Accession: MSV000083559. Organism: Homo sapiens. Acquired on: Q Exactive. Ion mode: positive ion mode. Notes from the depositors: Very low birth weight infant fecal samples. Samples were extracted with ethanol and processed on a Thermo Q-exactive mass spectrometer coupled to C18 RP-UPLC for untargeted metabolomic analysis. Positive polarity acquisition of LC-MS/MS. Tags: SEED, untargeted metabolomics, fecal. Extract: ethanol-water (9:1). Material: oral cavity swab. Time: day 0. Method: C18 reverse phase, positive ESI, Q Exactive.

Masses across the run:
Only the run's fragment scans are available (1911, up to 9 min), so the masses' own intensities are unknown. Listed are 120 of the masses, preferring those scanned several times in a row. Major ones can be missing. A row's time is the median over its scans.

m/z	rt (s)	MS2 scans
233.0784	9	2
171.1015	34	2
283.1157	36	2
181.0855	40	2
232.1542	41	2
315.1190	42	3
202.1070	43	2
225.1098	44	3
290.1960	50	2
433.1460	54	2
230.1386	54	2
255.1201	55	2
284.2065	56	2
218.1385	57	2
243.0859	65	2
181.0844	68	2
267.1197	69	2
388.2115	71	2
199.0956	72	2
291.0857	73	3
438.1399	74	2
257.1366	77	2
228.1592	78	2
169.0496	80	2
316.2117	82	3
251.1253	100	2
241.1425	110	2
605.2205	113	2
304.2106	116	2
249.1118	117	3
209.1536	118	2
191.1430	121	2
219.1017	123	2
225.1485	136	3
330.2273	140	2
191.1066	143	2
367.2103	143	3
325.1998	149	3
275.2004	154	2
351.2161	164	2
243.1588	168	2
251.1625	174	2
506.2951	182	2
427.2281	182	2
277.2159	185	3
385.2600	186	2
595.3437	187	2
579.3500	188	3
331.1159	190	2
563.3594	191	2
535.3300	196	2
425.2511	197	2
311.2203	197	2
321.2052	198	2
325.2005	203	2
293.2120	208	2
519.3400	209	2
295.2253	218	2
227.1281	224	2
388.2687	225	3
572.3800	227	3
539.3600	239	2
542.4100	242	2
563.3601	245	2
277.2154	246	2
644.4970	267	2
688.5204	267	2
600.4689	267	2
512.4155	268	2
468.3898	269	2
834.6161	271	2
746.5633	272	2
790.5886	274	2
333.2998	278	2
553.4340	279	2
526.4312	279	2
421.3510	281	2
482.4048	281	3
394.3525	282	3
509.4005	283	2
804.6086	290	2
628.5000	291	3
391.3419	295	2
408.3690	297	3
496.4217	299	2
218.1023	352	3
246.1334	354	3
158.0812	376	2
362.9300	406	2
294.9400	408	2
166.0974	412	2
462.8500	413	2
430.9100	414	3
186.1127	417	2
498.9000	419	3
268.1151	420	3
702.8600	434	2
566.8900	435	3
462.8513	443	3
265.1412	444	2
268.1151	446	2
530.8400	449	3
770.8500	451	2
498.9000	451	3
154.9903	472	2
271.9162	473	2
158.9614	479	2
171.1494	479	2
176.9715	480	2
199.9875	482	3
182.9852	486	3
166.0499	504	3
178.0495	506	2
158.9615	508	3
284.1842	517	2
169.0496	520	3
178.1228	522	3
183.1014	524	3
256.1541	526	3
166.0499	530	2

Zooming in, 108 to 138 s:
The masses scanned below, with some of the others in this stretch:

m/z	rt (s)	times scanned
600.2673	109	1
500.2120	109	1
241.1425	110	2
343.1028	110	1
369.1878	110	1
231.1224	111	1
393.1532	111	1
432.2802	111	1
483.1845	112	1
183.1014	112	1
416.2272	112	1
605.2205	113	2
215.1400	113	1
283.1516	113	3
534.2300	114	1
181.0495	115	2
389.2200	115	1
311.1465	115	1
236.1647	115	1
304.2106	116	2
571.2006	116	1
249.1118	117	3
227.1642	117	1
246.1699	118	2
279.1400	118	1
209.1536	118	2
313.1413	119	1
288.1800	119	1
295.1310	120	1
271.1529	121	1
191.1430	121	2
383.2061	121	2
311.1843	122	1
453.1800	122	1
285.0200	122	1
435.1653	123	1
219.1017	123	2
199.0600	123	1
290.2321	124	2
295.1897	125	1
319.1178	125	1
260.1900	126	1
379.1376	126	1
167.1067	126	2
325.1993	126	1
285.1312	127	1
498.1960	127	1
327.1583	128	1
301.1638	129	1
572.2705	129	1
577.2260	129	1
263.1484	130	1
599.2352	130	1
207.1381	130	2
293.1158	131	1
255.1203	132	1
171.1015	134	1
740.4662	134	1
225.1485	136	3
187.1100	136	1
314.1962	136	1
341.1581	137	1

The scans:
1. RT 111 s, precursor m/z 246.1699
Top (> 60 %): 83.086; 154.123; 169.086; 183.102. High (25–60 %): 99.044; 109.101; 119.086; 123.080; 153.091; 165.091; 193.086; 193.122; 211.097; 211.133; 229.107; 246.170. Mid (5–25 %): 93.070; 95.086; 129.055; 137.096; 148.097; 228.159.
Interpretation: The ion is C12H24NO4+. Confidence 0.99.
Annotated peaks: 83.086 = C6H11+; 93.070 = C7H9+; 95.086 = C7H11+; 99.044 = C5H7O2+; 109.101 = C8H13+; 119.086 = C9H11+; 129.055 = C6H9O3+; 137.096 = C9H13O+; 153.091 = C9H13O2+; 154.123 = C9H16NO+ (C3H8O3 lost); 165.091 = C10H13O2+; 169.086 = C9H13O3+; 183.102 = C10H15O3+; 193.122 = C12H17O2+ (2 H2O + NH3 lost); 211.133 = C12H19O3+ (H2O + NH3 lost); 228.159 = C12H22NO3+ (H2O lost); 246.170 = C12H24NO4+ (precursor)

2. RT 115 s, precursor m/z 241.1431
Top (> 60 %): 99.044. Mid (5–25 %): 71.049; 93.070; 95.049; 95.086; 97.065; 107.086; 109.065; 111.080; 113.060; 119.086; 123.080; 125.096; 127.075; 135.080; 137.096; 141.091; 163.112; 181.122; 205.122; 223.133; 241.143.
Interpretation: The ion is C13H21O4+. Confidence 0.99.
Possible structures for C13H20O4 [M+H]+ (probability): tridecane-2,5,8,11-tetrone, CCC(=O)CCC(=O)CCC(=O)CCC(C)=O: 10%; tridecane-2,5,8,12-tetrone, CC(=O)CCCC(=O)CCC(=O)CCC(C)=O: 6%; tridecane-2,5,9,12-tetrone, CC(=O)CCC(=O)CCCC(=O)CCC(C)=O: 6%; not listed: 78%
Annotated peaks: 71.049 = C4H7O+; 93.070 = C7H9+; 95.049 = C6H7O+; 95.086 = C7H11+; 97.065 = C6H9O+; 99.044 = C5H7O2+; 107.086 = C8H11+; 109.065 = C7H9O+; 111.080 = C7H11O+; 113.060 = C6H9O2+; 119.086 = C9H11+; 127.075 = C7H11O2+; 137.096 = C9H13O+; 141.091 = C8H13O2+; 163.112 = C11H15O+ (C2H6O3 lost); 181.122 = C11H17O2+ (C2H4O2 lost); 205.122 = C13H17O2+ (2 H2O lost); 223.133 = C13H19O3+ (H2O lost); 241.143 = C13H21O4+ (precursor)

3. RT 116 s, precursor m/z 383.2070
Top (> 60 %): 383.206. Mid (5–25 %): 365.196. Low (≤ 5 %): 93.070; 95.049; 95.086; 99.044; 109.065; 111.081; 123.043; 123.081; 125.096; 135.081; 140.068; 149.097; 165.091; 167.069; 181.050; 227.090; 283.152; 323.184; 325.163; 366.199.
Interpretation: Formula only (level 4): C20H30O7, [M+H]+.
Annotated peaks: 93.070 = C7H9+; 95.049 = C6H7O+; 95.086 = C7H11+; 99.044 = C5H7O2+; 109.065 = C7H9O+; 111.081 = C7H11O+; 149.097 = C10H13O+; 165.091 = C10H13O2+; 167.069 = C9H11O3+; 181.050 = C9H9O4+; 283.152 = C15H23O5+; 323.184 = C18H27O5+ (C2H4O2 lost); 325.163 = C17H25O6+ (C3H6O lost); 365.196 = C20H29O6+ (H2O lost); 383.206 = C20H31O7+ (precursor)

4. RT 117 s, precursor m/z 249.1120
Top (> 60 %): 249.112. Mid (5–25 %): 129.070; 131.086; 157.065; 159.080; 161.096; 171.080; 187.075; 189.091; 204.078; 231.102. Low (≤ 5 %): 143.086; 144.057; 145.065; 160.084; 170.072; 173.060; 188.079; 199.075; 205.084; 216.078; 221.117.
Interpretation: The ion is C14H17O4+. Confidence 1.00.
Annotated peaks: 129.070 = C10H9+; 131.086 = C10H11+; 143.086 = C11H11+; 144.057 = C10H8O+•; 145.065 = C10H9O+; 157.065 = C11H9O+ (C3H8O3 lost); 159.080 = C11H11O+ (C3H6O3 lost); 161.096 = C11H13O+ (C3H4O3 lost); 170.072 = C12H10O+•; 171.080 = C12H11O+ (C2H6O3 lost); 173.060 = C11H9O2+ (C3H8O2 lost); 187.075 = C12H11O2+ (C2H6O2 lost); 189.091 = C12H13O2+ (C2H4O2 lost); 199.075 = C13H11O2+; 204.078 = C12H12O3+•; 216.078 = C13H12O3+•; 221.117 = C13H17O3+ (CO lost); 231.102 = C14H15O3+ (H2O lost); 249.112 = C14H17O4+ (precursor)

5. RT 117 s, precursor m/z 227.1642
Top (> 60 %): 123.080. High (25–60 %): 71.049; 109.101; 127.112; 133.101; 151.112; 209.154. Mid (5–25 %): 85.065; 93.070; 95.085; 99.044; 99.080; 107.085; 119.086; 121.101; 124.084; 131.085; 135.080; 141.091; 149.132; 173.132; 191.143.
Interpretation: The ion is C13H23O3+. Confidence 1.00.
Annotated peaks: 71.049 = C4H7O+; 85.065 = C5H9O+; 93.070 = C7H9+; 95.085 = C7H11+; 99.044 = C5H7O2+; 99.080 = C6H11O+; 107.085 = C8H11+; 109.101 = C8H13+; 119.086 = C9H11+; 127.112 = C8H15O+; 131.085 = C10H11+; 133.101 = C10H13+; 141.091 = C8H13O2+ (C5H10O lost); 149.132 = C11H17+ (C2H6O3 lost); 151.112 = C10H15O+ (C3H8O2 lost); 173.132 = C13H17+ (3 H2O lost); 191.143 = C13H19O+ (2 H2O lost); 209.154 = C13H21O2+ (H2O lost)

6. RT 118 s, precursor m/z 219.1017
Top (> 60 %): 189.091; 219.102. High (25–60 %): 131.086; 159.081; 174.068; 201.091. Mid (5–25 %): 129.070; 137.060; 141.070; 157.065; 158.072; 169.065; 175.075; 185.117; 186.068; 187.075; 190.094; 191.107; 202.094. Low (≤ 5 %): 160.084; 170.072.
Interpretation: The ion is C13H15O3+. Confidence 1.00.
Annotated peaks: 129.070 = C10H9+ (C3H6O3 lost); 131.086 = C10H11+ (C3H4O3 lost); 137.060 = C8H9O2+ (C5H6O lost); 141.070 = C11H9+ (C2H6O3 lost); 157.065 = C11H9O+ (C2H6O2 lost); 159.081 = C11H11O+ (C2H4O2 lost); 169.065 = C12H9O+; 174.068 = C11H10O2+•; 175.075 = C11H11O2+ (C2H4O lost); 187.075 = C12H11O2+ (CH4O lost); 189.091 = C12H13O2+ (CH2O lost); 191.107 = C12H15O2+ (CO lost); 201.091 = C13H13O2+ (H2O lost); 219.102 = C13H15O3+ (precursor)

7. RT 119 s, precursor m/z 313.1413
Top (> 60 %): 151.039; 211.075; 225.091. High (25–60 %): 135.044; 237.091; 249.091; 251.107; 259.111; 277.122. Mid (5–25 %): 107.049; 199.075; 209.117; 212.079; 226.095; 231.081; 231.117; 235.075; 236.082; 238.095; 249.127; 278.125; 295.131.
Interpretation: The ion is C19H21O4+. Possibly formed in the source. Confidence 1.00.
Annotated peaks: 107.049 = C7H7O+; 135.044 = C8H7O2+; 151.039 = C8H7O3+; 199.075 = C13H11O2+; 209.117 = C12H17O3+; 211.075 = C14H11O2+; 225.091 = C15H13O2+ (C4H8O2 lost); 231.081 = C17H11O+; 231.117 = C18H15+; 235.075 = C16H11O2+; 236.082 = C16H12O2+•; 237.091 = C16H13O2+ (C3H8O2 lost); 249.091 = C17H13O2+; 249.127 = C18H17O+ (CH2O2 + H2O lost); 251.107 = C17H15O2+ (C2H6O2 lost); 259.111 = C19H15O+ (3 H2O lost); 277.122 = C19H17O2+ (2 H2O lost); 295.131 = C19H19O3+ (H2O lost)

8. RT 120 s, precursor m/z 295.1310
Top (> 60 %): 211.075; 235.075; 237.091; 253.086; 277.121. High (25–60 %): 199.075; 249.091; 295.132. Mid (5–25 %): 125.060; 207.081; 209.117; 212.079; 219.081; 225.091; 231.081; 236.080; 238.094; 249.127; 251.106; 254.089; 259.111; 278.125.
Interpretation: The ion is C19H19O3+. Possibly formed in the source. Confidence 1.00.
Annotated peaks: 125.060 = C7H9O2+; 199.075 = C13H11O2+ (C6H8O lost); 207.081 = C15H11O+ (C4H8O2 lost); 211.075 = C14H11O2+ (C5H8O lost); 219.081 = C16H11O+ (C3H8O2 lost); 225.091 = C15H13O2+ (C4H6O lost); 231.081 = C17H11O+; 235.075 = C16H11O2+ (C3H8O lost); 237.091 = C16H13O2+ (C3H6O lost); 249.091 = C17H13O2+ (C2H6O lost); 249.127 = C18H17O+ (CH2O2 lost); 251.106 = C17H15O2+ (C2H4O lost); 253.086 = C16H13O3+ (C3H6 lost); 259.111 = C19H15O+ (2 H2O lost); 277.121 = C19H17O2+ (H2O lost); 295.132 = C19H19O3+ (precursor)

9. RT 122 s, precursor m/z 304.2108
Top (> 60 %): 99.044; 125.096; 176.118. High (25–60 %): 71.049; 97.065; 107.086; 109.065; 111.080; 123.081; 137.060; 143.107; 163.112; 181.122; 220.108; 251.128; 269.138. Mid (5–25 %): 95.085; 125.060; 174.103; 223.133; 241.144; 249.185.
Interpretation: Likely formula C15H26O5 ([M+NH4]+, ion C15H30NO5+). Another ion of the same compound would help confirm this. Confidence 0.72.
Annotated peaks: 71.049 = C4H7O+; 95.085 = C7H11+; 97.065 = C6H9O+; 99.044 = C5H7O2+; 107.086 = C8H11+; 109.065 = C7H9O+; 111.080 = C7H11O+; 125.060 = C7H9O2+; 137.060 = C8H9O2+; 143.107 = C8H15O2+; 163.112 = C11H15O+; 223.133 = C13H19O3+; 241.144 = C13H21O4+

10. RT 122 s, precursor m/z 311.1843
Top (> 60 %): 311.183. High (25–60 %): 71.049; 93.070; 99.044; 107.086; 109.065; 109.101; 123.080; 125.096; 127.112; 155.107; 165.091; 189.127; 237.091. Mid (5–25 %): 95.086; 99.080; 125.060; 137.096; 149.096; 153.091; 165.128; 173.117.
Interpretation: The ion is C17H27O5+. Another ion of the same compound would help confirm this. Confidence 0.94.
Annotated peaks: 71.049 = C4H7O+; 93.070 = C7H9+; 95.086 = C7H11+; 99.044 = C5H7O2+; 99.080 = C6H11O+; 107.086 = C8H11+; 109.065 = C7H9O+; 109.101 = C8H13+; 125.060 = C7H9O2+; 127.112 = C8H15O+; 137.096 = C9H13O+; 149.096 = C10H13O+; 153.091 = C9H13O2+; 155.107 = C9H15O2+; 165.091 = C10H13O2+; 165.128 = C11H17O+; 173.117 = C9H17O3+; 189.127 = C13H17O+; 311.183 = C17H27O5+ (precursor)

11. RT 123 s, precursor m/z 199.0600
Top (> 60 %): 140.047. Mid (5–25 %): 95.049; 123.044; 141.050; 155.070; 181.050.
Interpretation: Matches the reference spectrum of Syringic acid. Formula C9H10O5, ion [M+H]+, structure COc1cc(C(=O)O)cc(OC)c1O. (Benzenoids / Benzene and substituted derivatives).
Annotated peaks: 95.049 = C6H7O+; 123.044 = C7H7O2+ (C2H4O3 lost); 140.047 = C7H8O3+•; 155.070 = C8H11O3+ (CO2 lost); 181.050 = C9H9O4+ (H2O lost)

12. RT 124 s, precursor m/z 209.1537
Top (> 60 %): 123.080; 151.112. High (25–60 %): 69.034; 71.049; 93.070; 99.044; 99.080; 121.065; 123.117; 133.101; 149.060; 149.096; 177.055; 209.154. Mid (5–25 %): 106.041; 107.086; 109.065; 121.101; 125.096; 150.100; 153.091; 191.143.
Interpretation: Likely formula C13H20O2 ([M+H]+, ion C13H21O2+). Confidence 0.78.
Possible structures for C13H20O2 [M+H]+ (probability): CC(=O)C=CC12OC1(C)CCCC2(C)C: 12%; 3,5,5-trimethyl-4-(3-oxobutyl)cyclohex-2-en-1-one, CC(=O)CCC1C(C)=CC(=O)CC1(C)C: 9%; not listed: 79%
Annotated peaks: 69.034 = C4H5O+; 71.049 = C4H7O+; 93.070 = C7H9+; 99.044 = C5H7O2+; 99.080 = C6H11O+; 106.041 = C7H6O+•; 107.086 = C8H11+; 109.065 = C7H9O+; 121.065 = C8H9O+ (C5H12O lost); 123.117 = C9H15+ (C4H6O2 lost); 133.101 = C10H13+ (C3H8O2 lost); 149.096 = C10H13O+ (C3H8O lost); 151.112 = C10H15O+ (C3H6O lost); 153.091 = C9H13O2+ (C4H8 lost); 191.143 = C13H19O+ (H2O lost); 209.154 = C13H21O2+ (precursor)

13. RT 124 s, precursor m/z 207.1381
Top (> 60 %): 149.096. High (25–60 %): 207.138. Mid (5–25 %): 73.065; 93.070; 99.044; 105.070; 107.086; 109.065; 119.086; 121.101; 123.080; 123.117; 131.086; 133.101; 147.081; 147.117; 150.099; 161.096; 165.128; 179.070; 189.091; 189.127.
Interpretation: Likely formula C13H18O2 ([M+H]+, ion C13H19O2+). Confidence 0.79.
Possible structures for C13H18O2 [M+H]+ (probability): 4-Oxo-b-ionone, CC(=O)C=CC1=C(C)C(=O)CCC1(C)C: 7%; CC1=CCC2(O1)C(C)=CC(=O)CC2(C)C: 6%; 3,5,5-trimethyl-4-[(E)-3-oxobut-1-enyl]cyclohex-3-en-1-one, CC(=O)C=CC1=C(C)CC(=O)CC1(C)C: 5%; not listed: 82%
Annotated peaks: 73.065 = C4H9O+; 93.070 = C7H9+; 99.044 = C5H7O2+; 105.070 = C8H9+; 107.086 = C8H11+; 109.065 = C7H9O+ (C6H10O lost); 119.086 = C9H11+ (C4H8O2 lost); 123.117 = C9H15+ (C4H4O2 lost); 131.086 = C10H11+ (C3H8O2 lost); 133.101 = C10H13+ (C3H6O2 lost); 147.081 = C10H11O+ (C3H8O lost); 147.117 = C11H15+ (C2H4O2 lost); 149.096 = C10H13O+ (C3H6O lost); 161.096 = C11H13O+ (C2H6O lost); 165.128 = C11H17O+ (C2H2O lost); 189.127 = C13H17O+ (H2O lost); 207.138 = C13H19O2+ (precursor)

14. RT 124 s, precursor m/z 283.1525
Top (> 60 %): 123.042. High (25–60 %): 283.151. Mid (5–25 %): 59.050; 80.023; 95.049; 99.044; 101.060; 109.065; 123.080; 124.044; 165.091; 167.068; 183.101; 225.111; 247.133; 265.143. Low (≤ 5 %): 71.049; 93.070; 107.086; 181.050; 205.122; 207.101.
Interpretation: Ion formula probably C15H23O5+. Another ion of the same compound would help confirm this. Much of the strong signal is not assigned to this ion.

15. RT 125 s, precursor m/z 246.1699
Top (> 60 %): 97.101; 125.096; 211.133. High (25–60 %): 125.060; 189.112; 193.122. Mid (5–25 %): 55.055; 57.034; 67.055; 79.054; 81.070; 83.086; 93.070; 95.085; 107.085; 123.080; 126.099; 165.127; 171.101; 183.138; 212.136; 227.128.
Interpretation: Likely formula C12H20O4 ([M+NH4]+, ion C12H24NO4+). Confidence 0.99.
Annotated peaks: 55.055 = C4H7+; 57.034 = C3H5O+; 67.055 = C5H7+; 79.054 = C6H7+; 81.070 = C6H9+; 83.086 = C6H11+; 93.070 = C7H9+; 95.085 = C7H11+; 97.101 = C7H13+; 107.085 = C8H11+; 125.060 = C7H9O2+; 165.127 = C11H17O+; 171.101 = C9H15O3+ (C3H9NO lost); 183.138 = C11H19O2+ (CH5NO2 lost); 189.112 = C9H17O4+ (C3H7N lost); 193.122 = C12H17O2+ (2 H2O + NH3 lost); 211.133 = C12H19O3+ (H2O + NH3 lost)

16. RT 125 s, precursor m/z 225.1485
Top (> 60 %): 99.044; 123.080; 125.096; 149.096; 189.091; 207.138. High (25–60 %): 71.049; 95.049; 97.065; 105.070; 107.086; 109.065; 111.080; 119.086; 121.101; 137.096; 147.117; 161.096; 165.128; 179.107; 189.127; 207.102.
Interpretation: The ion is C13H21O3+. Confidence 1.00.
Annotated peaks: 71.049 = C4H7O+; 95.049 = C6H7O+; 97.065 = C6H9O+; 99.044 = C5H7O2+; 105.070 = C8H9+; 107.086 = C8H11+; 109.065 = C7H9O+; 111.080 = C7H11O+; 119.086 = C9H11+; 137.096 = C9H13O+ (C4H8O2 lost); 147.117 = C11H15+ (C2H6O3 lost); 149.096 = C10H13O+ (C3H8O2 lost); 161.096 = C11H13O+; 165.128 = C11H17O+ (C2H4O2 lost); 179.107 = C11H15O2+ (C2H6O lost); 189.127 = C13H17O+ (2 H2O lost); 207.138 = C13H19O2+ (H2O lost)

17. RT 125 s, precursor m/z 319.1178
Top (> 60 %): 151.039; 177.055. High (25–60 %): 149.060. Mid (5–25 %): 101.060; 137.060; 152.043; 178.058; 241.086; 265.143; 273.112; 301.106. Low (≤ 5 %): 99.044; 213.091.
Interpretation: Likely formula C17H18O6 ([M+H]+, ion C17H19O6+). Confidence 0.96.
Possible structures for C17H18O6 [M+H]+ (probability): COc1cc(C(=O)C(CO)c2ccc(O)c(OC)c2)ccc1O: 41%; Erone, COc1cc(C(=O)C(CO)Oc2ccccc2OC)ccc1O: 18%; COc1ccc(C(=O)C(O)Cc2ccc(O)c(OC)c2)c(O)c1: 7%; COc1ccc(O)c(C(=O)C(CO)c2ccc(OC)c(O)c2)c1: 4%; not listed: 30%
Annotated peaks: 99.044 = C5H7O2+; 101.060 = C5H9O2+; 137.060 = C8H9O2+; 149.060 = C9H9O2+; 151.039 = C8H7O3+; 177.055 = C10H9O3+; 213.091 = C14H13O2+; 241.086 = C15H13O3+ (C2H6O3 lost); 273.112 = C16H17O4+ (CH2O2 lost); 301.106 = C17H17O5+ (H2O lost)

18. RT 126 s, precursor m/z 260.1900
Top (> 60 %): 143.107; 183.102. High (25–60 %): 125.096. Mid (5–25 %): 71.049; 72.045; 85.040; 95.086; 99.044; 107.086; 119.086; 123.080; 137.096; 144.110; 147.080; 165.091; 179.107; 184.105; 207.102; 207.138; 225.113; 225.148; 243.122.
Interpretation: Fragments with one fitting formula: 95.086 C7H11+. No confident formula. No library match.

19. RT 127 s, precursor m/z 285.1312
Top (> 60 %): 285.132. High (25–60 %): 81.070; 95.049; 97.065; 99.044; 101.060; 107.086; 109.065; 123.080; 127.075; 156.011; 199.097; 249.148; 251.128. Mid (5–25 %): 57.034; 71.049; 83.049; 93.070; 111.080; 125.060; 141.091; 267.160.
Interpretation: The ion is C14H21O6+. Another ion of the same compound would help confirm this. Confidence 0.94.
Annotated peaks: 57.034 = C3H5O+; 71.049 = C4H7O+; 81.070 = C6H9+; 83.049 = C5H7O+; 93.070 = C7H9+; 95.049 = C6H7O+; 97.065 = C6H9O+; 99.044 = C5H7O2+; 101.060 = C5H9O2+; 107.086 = C8H11+; 109.065 = C7H9O+; 111.080 = C7H11O+; 125.060 = C7H9O2+; 127.075 = C7H11O2+; 141.091 = C8H13O2+; 199.097 = C10H15O4+ (C4H6O2 lost); 285.132 = C14H21O6+ (precursor)

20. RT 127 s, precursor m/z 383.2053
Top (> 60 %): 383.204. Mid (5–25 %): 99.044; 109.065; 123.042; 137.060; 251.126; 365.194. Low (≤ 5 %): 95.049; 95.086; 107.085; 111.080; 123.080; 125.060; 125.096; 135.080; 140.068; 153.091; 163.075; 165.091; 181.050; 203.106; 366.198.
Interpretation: Ion formula probably C18H32NaO7+. Confidence 0.57.
Annotated peaks: 95.049 = C6H7O+; 95.086 = C7H11+; 99.044 = C5H7O2+; 107.085 = C8H11+; 109.065 = C7H9O+; 111.080 = C7H11O+; 123.042 = C5H8NaO2+; 125.060 = C7H9O2+; 137.060 = C8H9O2+; 153.091 = C9H13O2+; 163.075 = C10H11O2+; 165.091 = C10H13O2+; 181.050 = C9H9O4+; 203.106 = C13H15O2+; 251.126 = C12H20NaO4+; 365.194 = C18H30NaO6+ (H2O lost); 383.204 = C18H32NaO7+ (precursor)

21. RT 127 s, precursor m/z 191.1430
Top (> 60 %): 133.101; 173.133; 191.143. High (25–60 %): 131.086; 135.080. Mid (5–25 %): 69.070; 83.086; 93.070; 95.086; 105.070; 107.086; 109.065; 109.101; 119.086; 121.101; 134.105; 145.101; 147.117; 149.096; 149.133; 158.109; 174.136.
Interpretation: Comes out with scan 12, and the two masses fit one molecule, C13H20O2, as [M+H]+ there and [M+H-H2O]+ here. So this ion is probably C13H19O+.
Annotated peaks: 69.070 = C5H9+; 83.086 = C6H11+; 93.070 = C7H9+ (C6H10O lost); 95.086 = C7H11+ (C6H8O lost); 105.070 = C8H9+ (C5H10O lost); 107.086 = C8H11+ (C5H8O lost); 109.065 = C7H9O+ (C6H10 lost); 109.101 = C8H13+ (C5H6O lost); 119.086 = C9H11+ (C4H8O lost); 131.086 = C10H11+ (C3H8O lost); 133.101 = C10H13+ (C3H6O lost); 145.101 = C11H13+ (C2H6O lost); 147.117 = C11H15+ (C2H4O lost); 149.096 = C10H13O+ (C3H6 lost); 149.133 = C11H17+ (C2H2O lost); 158.109 = C12H14+•; 173.133 = C13H17+ (H2O lost); 191.143 = C13H19O+ (precursor)

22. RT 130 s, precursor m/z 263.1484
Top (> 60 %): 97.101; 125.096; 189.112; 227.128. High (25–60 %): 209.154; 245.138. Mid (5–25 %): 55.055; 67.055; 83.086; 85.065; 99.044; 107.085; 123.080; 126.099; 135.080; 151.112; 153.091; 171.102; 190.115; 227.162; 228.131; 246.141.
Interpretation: Tentative: MG 9:1;O2 (C12H22O6, [M+H]+). Belongs to monoacylglycerol.
Annotated peaks: 55.055 = C4H7+; 67.055 = C5H7+; 83.086 = C6H11+; 97.101 = C7H13+; 107.085 = C8H11+; 153.091 = C9H13O2+; 171.102 = C9H15O3+ (C3H8O3 lost); 189.112 = C9H17O4+ (C3H6O2 lost); 227.128 = C12H19O4+ (2 H2O lost); 245.138 = C12H21O5+ (H2O lost)

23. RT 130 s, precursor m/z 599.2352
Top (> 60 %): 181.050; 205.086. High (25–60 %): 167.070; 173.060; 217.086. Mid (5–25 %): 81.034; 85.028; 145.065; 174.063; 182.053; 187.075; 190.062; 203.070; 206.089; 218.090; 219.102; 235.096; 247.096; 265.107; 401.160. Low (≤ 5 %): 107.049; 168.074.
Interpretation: Likely formula C28H38O14 ([M+H]+, ion C28H39O14+). Confidence 0.98. Likely class: Lignan glycosides.
Annotated peaks: 81.034 = C5H5O+; 85.028 = C4H5O2+; 107.049 = C7H7O+; 145.065 = C10H9O+; 167.070 = C9H11O3+; 173.060 = C11H9O2+; 181.050 = C9H9O4+; 187.075 = C12H11O2+; 190.062 = C11H10O3+•; 203.070 = C12H11O3+; 205.086 = C12H13O3+; 217.086 = C13H13O3+; 219.102 = C13H15O3+; 235.096 = C13H15O4+; 247.096 = C14H15O4+; 265.107 = C14H17O5+; 401.160 = C22H25O7+

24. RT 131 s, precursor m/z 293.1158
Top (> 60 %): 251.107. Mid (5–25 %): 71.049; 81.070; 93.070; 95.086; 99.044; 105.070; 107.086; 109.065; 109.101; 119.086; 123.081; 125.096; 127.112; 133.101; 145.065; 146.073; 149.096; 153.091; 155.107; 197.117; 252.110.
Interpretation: The ion is C19H17O3+. Confidence 1.00.
Annotated peaks: 71.049 = C4H7O+; 81.070 = C6H9+; 93.070 = C7H9+; 95.086 = C7H11+; 99.044 = C5H7O2+; 105.070 = C8H9+; 107.086 = C8H11+; 109.065 = C7H9O+; 119.086 = C9H11+; 145.065 = C10H9O+; 146.073 = C10H10O+•; 251.107 = C17H15O2+ (C2H2O lost)

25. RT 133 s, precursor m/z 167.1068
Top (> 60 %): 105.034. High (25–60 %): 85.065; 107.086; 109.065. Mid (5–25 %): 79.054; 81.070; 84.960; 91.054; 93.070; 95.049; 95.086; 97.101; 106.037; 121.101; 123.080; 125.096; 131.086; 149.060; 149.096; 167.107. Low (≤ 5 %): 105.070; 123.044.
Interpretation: The ion is C10H15O2+. Confidence 1.00.
Annotated peaks: 79.054 = C6H7+ (C4H8O2 lost); 81.070 = C6H9+ (C4H6O2 lost); 85.065 = C5H9O+ (C5H6O lost); 91.054 = C7H7+ (C3H8O2 lost); 93.070 = C7H9+ (C3H6O2 lost); 95.049 = C6H7O+ (C4H8O lost); 95.086 = C7H11+ (C3H4O2 lost); 97.101 = C7H13+ (C3H2O2 lost); 105.034 = C7H5O+; 105.070 = C8H9+ (C2H6O2 lost); 107.086 = C8H11+ (C2H4O2 lost); 109.065 = C7H9O+ (C3H6O lost); 123.044 = C7H7O2+ (C3H8 lost); 131.086 = C10H11+ (2 H2O lost); 149.096 = C10H13O+ (H2O lost); 167.107 = C10H15O2+ (precursor)

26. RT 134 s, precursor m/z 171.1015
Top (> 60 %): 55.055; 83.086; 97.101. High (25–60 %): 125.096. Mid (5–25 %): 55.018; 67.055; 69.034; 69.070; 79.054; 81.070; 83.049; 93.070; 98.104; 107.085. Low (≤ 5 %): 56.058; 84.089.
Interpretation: The ion is C9H15O3+. Confidence 1.00. Likely class: Lactones.
Annotated peaks: 55.018 = C3H3O+; 55.055 = C4H7+; 67.055 = C5H7+; 69.034 = C4H5O+; 69.070 = C5H9+; 79.054 = C6H7+ (C3H8O3 lost); 81.070 = C6H9+ (C3H6O3 lost); 83.049 = C5H7O+ (C4H8O2 lost); 83.086 = C6H11+ (C3H4O3 lost); 93.070 = C7H9+ (C2H6O3 lost); 97.101 = C7H13+ (C2H2O3 lost); 107.085 = C8H11+ (CH2O2 + H2O lost)

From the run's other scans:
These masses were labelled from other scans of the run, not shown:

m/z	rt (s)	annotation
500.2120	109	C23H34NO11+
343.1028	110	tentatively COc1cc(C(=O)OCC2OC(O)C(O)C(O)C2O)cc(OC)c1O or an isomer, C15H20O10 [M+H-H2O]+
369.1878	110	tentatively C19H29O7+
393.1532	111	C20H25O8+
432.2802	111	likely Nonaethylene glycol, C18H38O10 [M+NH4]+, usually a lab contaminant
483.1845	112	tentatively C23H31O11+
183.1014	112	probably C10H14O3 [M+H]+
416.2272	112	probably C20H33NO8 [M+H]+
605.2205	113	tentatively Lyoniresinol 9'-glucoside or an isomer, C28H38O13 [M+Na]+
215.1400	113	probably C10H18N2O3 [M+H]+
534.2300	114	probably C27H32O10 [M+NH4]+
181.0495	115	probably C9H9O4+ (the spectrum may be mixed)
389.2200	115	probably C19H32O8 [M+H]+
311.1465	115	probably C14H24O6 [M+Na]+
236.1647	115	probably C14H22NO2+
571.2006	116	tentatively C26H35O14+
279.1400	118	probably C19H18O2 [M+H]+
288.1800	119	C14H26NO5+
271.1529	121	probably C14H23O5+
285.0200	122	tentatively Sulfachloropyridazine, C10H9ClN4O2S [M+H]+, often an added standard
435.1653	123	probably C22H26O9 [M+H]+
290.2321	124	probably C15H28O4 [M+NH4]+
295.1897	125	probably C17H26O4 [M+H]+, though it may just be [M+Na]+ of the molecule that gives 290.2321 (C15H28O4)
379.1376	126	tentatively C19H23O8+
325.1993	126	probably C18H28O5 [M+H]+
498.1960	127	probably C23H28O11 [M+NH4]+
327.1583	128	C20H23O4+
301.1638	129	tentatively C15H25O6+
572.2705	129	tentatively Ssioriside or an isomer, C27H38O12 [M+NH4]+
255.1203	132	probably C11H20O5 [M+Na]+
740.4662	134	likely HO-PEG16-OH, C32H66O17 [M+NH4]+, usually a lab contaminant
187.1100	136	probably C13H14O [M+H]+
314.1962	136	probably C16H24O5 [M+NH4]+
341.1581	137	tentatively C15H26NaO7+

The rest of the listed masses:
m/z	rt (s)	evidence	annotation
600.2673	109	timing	probably [M+NH4]+ of the molecule that gives 605.2205 (tentatively Lyoniresinol 9'-glucoside or an isomer)
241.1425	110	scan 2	C13H21O4+
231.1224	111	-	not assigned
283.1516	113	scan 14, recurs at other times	tentatively C15H23O5+ (the spectrum may be mixed) (perhaps background, or a peak's tail)
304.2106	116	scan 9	probably C15H26O5 [M+NH4]+
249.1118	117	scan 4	C14H17O4+
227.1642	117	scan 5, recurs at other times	C13H23O3+ (perhaps background, or a peak's tail)
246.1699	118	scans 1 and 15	probably C12H20O4 [M+NH4]+
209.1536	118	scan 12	probably C13H20O2 [M+H]+
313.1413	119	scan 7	C19H21O4+
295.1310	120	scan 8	C19H19O3+
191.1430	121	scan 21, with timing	probably [M+H-H2O]+ of the molecule that gives 209.1536 (C13H20O2)
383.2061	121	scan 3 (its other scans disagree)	probably C20H30O7 [M+H]+
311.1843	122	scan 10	probably C17H27O5+
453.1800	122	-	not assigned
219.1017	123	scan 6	C13H15O3+
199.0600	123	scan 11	putatively Syringic acid, C9H10O5 [M+H]+
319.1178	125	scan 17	probably C17H18O6 [M+H]+
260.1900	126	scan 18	not assigned
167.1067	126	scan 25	C10H15O2+
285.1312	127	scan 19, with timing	probably C14H21O6+, though it may just be [M+Na]+ of the molecule that gives 263.1484 (tentatively MG 9:1;O2 or an isomer)
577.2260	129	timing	probably [M+Na]+ of the molecule that gives 572.2705 (tentatively Ssioriside or an isomer)
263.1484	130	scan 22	tentatively MG 9:1;O2 or an isomer, C12H22O6 [M+H]+
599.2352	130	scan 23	probably C28H38O14 [M+H]+
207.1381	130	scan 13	probably C13H18O2 [M+H]+
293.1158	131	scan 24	C19H17O3+
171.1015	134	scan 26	C9H15O3+
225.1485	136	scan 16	C13H21O3+

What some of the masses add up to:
- At 113 s, 2 masses probably come from one molecule, tentatively Lyoniresinol 9'-glucoside or an isomer (C28H38O13): 605.2205 [M+Na]+ and 600.2673 [M+NH4]+.
- At 118 s, 2 masses probably come from one molecule, C13H20O2: 209.1536 [M+H]+ and 191.1430 [M+H-H2O]+.
- At 129 s, 2 masses probably come from one molecule, tentatively Ssioriside or an isomer (C27H38O12): 572.2705 [M+NH4]+ and 577.2260 [M+Na]+.